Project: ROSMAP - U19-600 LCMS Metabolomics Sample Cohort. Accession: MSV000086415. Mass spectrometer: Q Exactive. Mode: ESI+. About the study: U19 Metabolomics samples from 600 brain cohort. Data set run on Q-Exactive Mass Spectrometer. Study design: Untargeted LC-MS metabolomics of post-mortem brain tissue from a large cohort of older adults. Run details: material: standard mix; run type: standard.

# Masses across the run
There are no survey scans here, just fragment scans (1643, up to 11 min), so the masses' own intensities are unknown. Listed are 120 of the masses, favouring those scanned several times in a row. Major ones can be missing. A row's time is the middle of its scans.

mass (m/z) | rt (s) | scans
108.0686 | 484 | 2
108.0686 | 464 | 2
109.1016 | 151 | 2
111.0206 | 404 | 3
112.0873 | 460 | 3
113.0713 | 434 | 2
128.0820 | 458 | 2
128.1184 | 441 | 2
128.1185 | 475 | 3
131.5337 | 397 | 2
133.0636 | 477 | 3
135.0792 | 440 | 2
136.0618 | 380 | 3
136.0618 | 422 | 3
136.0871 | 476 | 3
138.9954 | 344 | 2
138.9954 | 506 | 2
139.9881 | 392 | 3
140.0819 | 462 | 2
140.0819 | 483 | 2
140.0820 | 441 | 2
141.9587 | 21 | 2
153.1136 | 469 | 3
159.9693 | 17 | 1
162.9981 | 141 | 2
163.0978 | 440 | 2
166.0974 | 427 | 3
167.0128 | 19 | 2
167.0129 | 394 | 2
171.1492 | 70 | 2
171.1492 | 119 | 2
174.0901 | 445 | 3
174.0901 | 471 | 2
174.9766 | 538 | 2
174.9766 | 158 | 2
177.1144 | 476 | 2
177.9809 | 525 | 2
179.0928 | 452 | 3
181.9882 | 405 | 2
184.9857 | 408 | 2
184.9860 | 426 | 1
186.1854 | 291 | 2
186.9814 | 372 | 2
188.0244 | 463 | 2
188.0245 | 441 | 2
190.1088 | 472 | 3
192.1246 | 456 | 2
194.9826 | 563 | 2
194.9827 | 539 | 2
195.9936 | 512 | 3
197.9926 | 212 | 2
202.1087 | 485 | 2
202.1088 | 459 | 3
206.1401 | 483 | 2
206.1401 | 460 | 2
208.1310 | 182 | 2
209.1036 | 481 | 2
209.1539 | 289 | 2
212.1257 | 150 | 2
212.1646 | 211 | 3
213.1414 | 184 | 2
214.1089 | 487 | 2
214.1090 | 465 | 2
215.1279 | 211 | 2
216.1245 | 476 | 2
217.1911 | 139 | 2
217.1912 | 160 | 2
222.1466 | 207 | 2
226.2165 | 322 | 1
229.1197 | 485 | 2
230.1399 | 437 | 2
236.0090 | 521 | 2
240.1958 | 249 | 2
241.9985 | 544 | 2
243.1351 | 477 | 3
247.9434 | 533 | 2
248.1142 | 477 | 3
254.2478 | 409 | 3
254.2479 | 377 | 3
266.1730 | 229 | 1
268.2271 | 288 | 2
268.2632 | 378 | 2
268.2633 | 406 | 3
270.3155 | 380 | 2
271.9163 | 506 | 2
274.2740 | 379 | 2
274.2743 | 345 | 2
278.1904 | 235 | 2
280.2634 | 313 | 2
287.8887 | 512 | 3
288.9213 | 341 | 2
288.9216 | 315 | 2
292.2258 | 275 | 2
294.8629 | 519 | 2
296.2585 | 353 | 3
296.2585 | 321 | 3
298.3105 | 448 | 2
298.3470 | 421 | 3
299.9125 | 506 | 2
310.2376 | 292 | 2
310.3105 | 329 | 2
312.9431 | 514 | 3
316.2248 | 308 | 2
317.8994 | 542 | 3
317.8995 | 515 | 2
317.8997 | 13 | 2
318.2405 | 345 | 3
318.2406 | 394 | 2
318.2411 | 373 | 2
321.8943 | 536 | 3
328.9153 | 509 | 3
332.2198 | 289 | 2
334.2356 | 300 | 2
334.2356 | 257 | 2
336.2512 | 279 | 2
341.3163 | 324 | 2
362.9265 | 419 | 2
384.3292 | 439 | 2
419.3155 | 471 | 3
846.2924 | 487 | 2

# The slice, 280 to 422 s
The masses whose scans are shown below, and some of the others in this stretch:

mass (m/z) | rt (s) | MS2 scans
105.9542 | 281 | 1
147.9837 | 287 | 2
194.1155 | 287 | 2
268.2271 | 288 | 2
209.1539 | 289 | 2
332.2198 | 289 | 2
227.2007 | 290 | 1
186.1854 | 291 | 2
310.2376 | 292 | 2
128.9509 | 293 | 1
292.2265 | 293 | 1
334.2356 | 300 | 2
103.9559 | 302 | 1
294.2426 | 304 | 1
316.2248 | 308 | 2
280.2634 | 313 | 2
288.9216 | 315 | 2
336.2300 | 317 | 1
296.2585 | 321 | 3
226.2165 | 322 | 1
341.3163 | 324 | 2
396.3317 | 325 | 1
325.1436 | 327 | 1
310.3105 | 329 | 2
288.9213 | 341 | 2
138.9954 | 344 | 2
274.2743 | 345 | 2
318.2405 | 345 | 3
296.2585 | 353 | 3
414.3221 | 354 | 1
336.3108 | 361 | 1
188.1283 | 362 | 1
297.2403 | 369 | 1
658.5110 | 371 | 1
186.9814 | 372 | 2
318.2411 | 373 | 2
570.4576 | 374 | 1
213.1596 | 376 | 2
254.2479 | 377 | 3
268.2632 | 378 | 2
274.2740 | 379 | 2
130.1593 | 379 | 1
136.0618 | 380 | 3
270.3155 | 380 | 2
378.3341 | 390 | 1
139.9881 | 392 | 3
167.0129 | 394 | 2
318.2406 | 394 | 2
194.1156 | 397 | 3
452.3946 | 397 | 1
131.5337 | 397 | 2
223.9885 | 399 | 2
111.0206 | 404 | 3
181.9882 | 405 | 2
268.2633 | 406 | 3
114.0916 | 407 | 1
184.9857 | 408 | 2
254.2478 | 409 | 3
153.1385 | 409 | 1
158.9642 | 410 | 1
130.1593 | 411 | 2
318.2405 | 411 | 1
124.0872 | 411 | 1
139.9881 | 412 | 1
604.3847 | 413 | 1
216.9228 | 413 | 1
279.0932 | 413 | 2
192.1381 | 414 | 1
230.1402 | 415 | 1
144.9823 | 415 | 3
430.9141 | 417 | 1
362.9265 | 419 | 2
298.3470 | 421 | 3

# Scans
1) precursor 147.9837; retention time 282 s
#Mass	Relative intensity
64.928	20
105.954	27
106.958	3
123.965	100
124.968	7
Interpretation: Likely inorganic or metal-containing ion.

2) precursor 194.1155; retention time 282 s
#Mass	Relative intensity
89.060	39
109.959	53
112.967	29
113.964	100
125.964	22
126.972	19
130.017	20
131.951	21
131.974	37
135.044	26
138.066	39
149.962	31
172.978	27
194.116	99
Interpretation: Likely inorganic or metal-containing ion. This scan alone may not settle the call.

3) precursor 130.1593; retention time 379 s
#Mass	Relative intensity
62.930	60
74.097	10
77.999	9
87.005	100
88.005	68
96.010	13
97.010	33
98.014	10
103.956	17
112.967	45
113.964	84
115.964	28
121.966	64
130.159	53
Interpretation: Ion formula probably C8H20N+. This scan alone may not settle the call. Much of the strong signal is not assigned to this ion.

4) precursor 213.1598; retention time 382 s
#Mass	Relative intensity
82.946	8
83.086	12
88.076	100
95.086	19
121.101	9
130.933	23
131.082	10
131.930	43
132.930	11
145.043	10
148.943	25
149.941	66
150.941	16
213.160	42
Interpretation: Ion C11H21N2O2+, likely [M+H]+ of C11H20N2O2; structure open.

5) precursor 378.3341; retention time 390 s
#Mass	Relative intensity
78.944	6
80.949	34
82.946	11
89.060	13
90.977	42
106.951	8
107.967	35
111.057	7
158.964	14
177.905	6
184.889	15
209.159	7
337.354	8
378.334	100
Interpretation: The ion is C22H45NNaO2+. This ion alone may not settle the call. Much of the strong signal is not assigned to this ion.

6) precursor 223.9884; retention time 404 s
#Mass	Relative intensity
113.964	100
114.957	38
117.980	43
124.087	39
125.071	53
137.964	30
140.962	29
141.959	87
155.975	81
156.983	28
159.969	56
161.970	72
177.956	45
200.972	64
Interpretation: Likely inorganic or metal-containing ion.

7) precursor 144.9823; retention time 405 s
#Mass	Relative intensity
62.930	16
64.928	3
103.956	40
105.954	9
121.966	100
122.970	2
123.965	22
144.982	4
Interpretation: Likely inorganic or metal-containing ion.

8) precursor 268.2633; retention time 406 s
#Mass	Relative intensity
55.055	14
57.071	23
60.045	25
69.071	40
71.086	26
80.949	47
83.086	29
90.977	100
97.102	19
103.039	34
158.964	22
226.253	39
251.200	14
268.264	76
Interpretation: Ion formula probably C17H34NO+.
Fragment ions: 268.264 C17H34NO+ precursor; 226.253 C15H32N+ (loss of C2H2O); 97.102 C7H13+; 83.086 C6H11+; 71.086 C5H11+; 69.071 C5H9+; 60.045 C2H6NO+; 57.071 C4H9+; 55.055 C4H7+
Candidates for C17H33NO [M+H]+, with the chance of each: 0.20 N-[(E)-pentadec-2-enyl]acetamide, CCCCCCCCCCCCC=CCNC(C)=O; 0.80 not listed

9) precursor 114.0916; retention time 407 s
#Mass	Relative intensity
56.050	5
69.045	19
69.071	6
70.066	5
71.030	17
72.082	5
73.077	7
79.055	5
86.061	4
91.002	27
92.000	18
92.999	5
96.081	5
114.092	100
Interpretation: Ion C6H12NO+, likely [M+H]+ of C6H11NO; structure open.

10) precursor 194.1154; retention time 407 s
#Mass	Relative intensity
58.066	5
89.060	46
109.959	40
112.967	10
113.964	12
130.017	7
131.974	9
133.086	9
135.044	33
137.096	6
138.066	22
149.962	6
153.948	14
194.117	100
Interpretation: The ion is C9H17NNaO2+. This ion alone may not settle the call.

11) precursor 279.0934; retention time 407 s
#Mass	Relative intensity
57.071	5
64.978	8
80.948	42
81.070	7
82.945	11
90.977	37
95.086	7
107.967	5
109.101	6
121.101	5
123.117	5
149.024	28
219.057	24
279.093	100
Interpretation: The ion is C18H16OP+. Much of the strong signal is not assigned to this ion.

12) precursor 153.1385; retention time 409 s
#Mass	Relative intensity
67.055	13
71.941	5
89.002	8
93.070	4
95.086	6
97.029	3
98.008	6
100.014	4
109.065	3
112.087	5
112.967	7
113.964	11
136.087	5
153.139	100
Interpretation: Ion formula probably C9H17N2+.

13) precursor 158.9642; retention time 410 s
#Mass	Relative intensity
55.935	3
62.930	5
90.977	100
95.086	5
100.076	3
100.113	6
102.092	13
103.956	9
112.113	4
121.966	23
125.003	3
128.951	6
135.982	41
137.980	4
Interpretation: Likely salt cluster ion. This scan alone may not settle the call.

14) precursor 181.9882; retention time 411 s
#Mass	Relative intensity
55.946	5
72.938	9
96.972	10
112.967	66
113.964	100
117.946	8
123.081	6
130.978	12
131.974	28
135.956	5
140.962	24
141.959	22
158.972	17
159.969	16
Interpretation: Likely inorganic or metal-containing ion.

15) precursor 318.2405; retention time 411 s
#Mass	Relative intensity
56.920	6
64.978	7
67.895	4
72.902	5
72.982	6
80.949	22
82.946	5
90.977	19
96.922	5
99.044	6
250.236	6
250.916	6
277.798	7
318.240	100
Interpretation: The ion is C18H33NNaO2+. This ion alone may not settle the call.

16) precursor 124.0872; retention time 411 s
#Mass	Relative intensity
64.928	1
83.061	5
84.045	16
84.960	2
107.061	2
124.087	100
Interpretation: Ion formula probably C6H10N3+.

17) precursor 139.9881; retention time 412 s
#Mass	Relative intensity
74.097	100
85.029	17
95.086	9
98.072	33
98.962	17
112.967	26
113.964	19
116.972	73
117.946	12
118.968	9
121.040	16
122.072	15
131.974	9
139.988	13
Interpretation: Likely inorganic or metal-containing ion. This scan alone may not settle the call.

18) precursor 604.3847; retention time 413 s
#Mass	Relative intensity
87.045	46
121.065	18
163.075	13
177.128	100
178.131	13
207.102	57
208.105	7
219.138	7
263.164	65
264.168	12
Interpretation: Likely Cc1cc(CCC(=O)OCCOCCOCCOC(=O)CCc2cc(C)c(O)c(C(C)(C)C)c2)cc(C(C)(C)C)c1O (C34H50O8, [M+NH4]+).
Fragment ions: 263.164 C16H23O3+ from *CCOC(=O)CCc1cc(C)c(O)c(C(C)(C)C)c1; 219.138 C14H19O2+ from *C(=O)CCc1cc(C)c(O)c(C(C)(C)C)c1; 207.102 C12H15O3+; 177.128 C12H17O+ from *Cc1cc(C)c(O)c(C(C)(C)C)c1; 163.075 C10H11O2+; 121.065 C8H9O+; 87.045 C4H7O2+
Candidates for C34H50O8 [M+NH4]+, with the chance of each: 0.85 Cc1cc(CCC(=O)OCCOCCOCCOC(=O)CCc2cc(C)c(O)c(C(C)(C)C)c2)cc(C(C)(C)C)c1O; 0.15 not listed

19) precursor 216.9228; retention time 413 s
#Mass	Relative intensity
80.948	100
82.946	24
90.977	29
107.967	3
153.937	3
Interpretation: Likely salt cluster ion: C2O2ClF3Na3+.

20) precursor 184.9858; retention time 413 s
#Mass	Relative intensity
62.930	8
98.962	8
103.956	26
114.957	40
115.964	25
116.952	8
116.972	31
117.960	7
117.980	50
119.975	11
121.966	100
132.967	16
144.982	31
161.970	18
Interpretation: Likely inorganic or metal-containing ion.

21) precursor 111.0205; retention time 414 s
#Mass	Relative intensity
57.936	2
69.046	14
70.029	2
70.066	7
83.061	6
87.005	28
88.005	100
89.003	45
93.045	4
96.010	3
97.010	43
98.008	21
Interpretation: Formula: undetermined. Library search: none.

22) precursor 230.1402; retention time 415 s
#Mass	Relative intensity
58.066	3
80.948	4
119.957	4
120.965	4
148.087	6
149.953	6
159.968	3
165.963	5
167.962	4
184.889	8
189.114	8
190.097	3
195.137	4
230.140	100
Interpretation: Ion formula probably C12H16N5+. This scan alone may not settle the call.

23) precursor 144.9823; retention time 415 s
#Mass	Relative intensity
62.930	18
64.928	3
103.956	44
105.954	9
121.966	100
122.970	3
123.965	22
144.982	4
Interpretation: Likely inorganic or metal-containing ion.

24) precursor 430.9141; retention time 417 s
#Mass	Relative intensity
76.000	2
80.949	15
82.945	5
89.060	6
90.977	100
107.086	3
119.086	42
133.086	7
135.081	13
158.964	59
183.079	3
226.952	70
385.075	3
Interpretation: Likely salt cluster ion.

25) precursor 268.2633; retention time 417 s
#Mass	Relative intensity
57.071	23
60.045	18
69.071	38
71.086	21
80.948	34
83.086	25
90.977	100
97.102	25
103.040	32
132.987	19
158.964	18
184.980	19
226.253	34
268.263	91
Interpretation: Ion formula probably C17H34NO+.

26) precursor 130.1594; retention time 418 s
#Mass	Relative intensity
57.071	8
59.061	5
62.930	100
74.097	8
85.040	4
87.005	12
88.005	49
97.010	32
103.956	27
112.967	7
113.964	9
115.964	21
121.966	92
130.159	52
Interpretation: Ion formula probably C8H20N+. Much of the strong signal is not assigned to this ion.

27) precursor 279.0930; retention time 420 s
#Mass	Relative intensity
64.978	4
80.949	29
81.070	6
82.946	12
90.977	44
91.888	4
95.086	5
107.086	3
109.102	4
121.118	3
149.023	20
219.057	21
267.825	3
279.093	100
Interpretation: Ion formula probably C18H16OP+. This scan alone may not settle the call. Much of the strong signal is not assigned to this ion.

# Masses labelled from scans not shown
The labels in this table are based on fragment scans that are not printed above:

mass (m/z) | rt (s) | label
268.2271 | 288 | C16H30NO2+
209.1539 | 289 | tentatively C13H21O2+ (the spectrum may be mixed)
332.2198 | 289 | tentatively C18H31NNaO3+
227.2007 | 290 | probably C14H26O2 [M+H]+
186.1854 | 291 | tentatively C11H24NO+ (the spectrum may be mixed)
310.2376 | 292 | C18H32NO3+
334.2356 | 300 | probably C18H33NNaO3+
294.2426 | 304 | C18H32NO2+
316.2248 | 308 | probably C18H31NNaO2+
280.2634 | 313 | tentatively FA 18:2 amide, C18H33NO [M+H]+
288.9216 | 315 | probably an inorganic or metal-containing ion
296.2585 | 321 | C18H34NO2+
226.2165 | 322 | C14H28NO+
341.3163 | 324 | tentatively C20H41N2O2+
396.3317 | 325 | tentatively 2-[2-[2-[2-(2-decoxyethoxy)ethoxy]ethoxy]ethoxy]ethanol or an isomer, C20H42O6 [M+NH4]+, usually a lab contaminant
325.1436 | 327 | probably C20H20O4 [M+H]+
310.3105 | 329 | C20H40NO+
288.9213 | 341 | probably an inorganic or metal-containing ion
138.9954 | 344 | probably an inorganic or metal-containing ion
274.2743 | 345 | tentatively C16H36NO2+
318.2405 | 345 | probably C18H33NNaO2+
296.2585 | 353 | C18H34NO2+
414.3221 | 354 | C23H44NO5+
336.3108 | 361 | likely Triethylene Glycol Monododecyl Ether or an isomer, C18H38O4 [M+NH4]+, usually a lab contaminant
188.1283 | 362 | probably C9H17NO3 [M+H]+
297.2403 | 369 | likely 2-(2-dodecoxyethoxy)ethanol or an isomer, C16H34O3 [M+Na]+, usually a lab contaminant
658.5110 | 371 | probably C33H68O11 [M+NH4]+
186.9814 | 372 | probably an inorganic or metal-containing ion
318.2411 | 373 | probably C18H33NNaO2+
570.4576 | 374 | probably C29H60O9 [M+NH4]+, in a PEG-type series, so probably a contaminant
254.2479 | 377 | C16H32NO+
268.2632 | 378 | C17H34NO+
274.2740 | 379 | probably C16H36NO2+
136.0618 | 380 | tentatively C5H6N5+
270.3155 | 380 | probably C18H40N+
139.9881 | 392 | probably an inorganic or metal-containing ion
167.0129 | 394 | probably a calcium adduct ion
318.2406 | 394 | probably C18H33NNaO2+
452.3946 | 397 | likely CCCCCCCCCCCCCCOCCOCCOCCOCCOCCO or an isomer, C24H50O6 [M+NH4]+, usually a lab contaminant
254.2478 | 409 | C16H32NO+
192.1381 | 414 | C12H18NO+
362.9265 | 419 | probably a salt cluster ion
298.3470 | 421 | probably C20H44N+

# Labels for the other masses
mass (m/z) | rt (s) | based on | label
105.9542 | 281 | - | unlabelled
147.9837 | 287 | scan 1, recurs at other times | probably an inorganic or metal-containing ion (perhaps background, or a peak's tail)
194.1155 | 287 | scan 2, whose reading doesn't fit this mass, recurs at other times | unlabelled (perhaps background, or a peak's tail)
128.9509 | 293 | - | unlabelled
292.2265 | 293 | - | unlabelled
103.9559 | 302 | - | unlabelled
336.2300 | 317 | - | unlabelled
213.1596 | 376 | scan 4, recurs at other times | probably C11H20N2O2 [M+H]+ (perhaps background, or a peak's tail)
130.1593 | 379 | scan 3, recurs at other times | tentatively C8H20N+ (the spectrum may be mixed) (perhaps background, or a peak's tail)
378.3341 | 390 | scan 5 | probably C22H45NNaO2+ (the spectrum may be mixed)
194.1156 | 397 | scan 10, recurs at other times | probably C9H17NNaO2+ (perhaps background, or a peak's tail)
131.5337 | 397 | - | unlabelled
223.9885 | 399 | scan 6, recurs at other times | probably an inorganic or metal-containing ion (perhaps background, or a peak's tail)
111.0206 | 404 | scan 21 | unlabelled
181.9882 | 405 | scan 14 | probably an inorganic or metal-containing ion
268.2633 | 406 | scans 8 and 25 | tentatively C17H34NO+
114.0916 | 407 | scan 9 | probably C6H11NO [M+H]+
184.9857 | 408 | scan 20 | probably an inorganic or metal-containing ion
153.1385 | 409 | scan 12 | tentatively C9H17N2+
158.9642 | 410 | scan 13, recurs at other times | probably a salt cluster ion (perhaps background, or a peak's tail)
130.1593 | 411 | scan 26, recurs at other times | tentatively C8H20N+ (the spectrum may be mixed) (perhaps background, or a peak's tail)
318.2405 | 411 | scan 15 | probably C18H33NNaO2+
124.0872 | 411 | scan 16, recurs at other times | tentatively C6H10N3+ (perhaps background, or a peak's tail)
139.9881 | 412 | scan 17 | probably an inorganic or metal-containing ion
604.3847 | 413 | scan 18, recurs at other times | likely Cc1cc(CCC(=O)OCCOCCOCCOC(=O)CCc2cc(C)c(O)c(C(C)(C)C)c2)cc(C(C)(C)C)c1O, C34H50O8 [M+NH4]+, usually a lab contaminant (perhaps background, or a peak's tail)
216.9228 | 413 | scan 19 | probably a salt cluster ion
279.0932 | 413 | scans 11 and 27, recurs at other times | probably C18H16OP+ (the spectrum may be mixed) (perhaps background, or a peak's tail)
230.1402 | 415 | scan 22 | tentatively C12H16N5+
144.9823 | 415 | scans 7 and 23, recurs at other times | probably an inorganic or metal-containing ion (perhaps background, or a peak's tail)
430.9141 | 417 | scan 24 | probably a salt cluster ion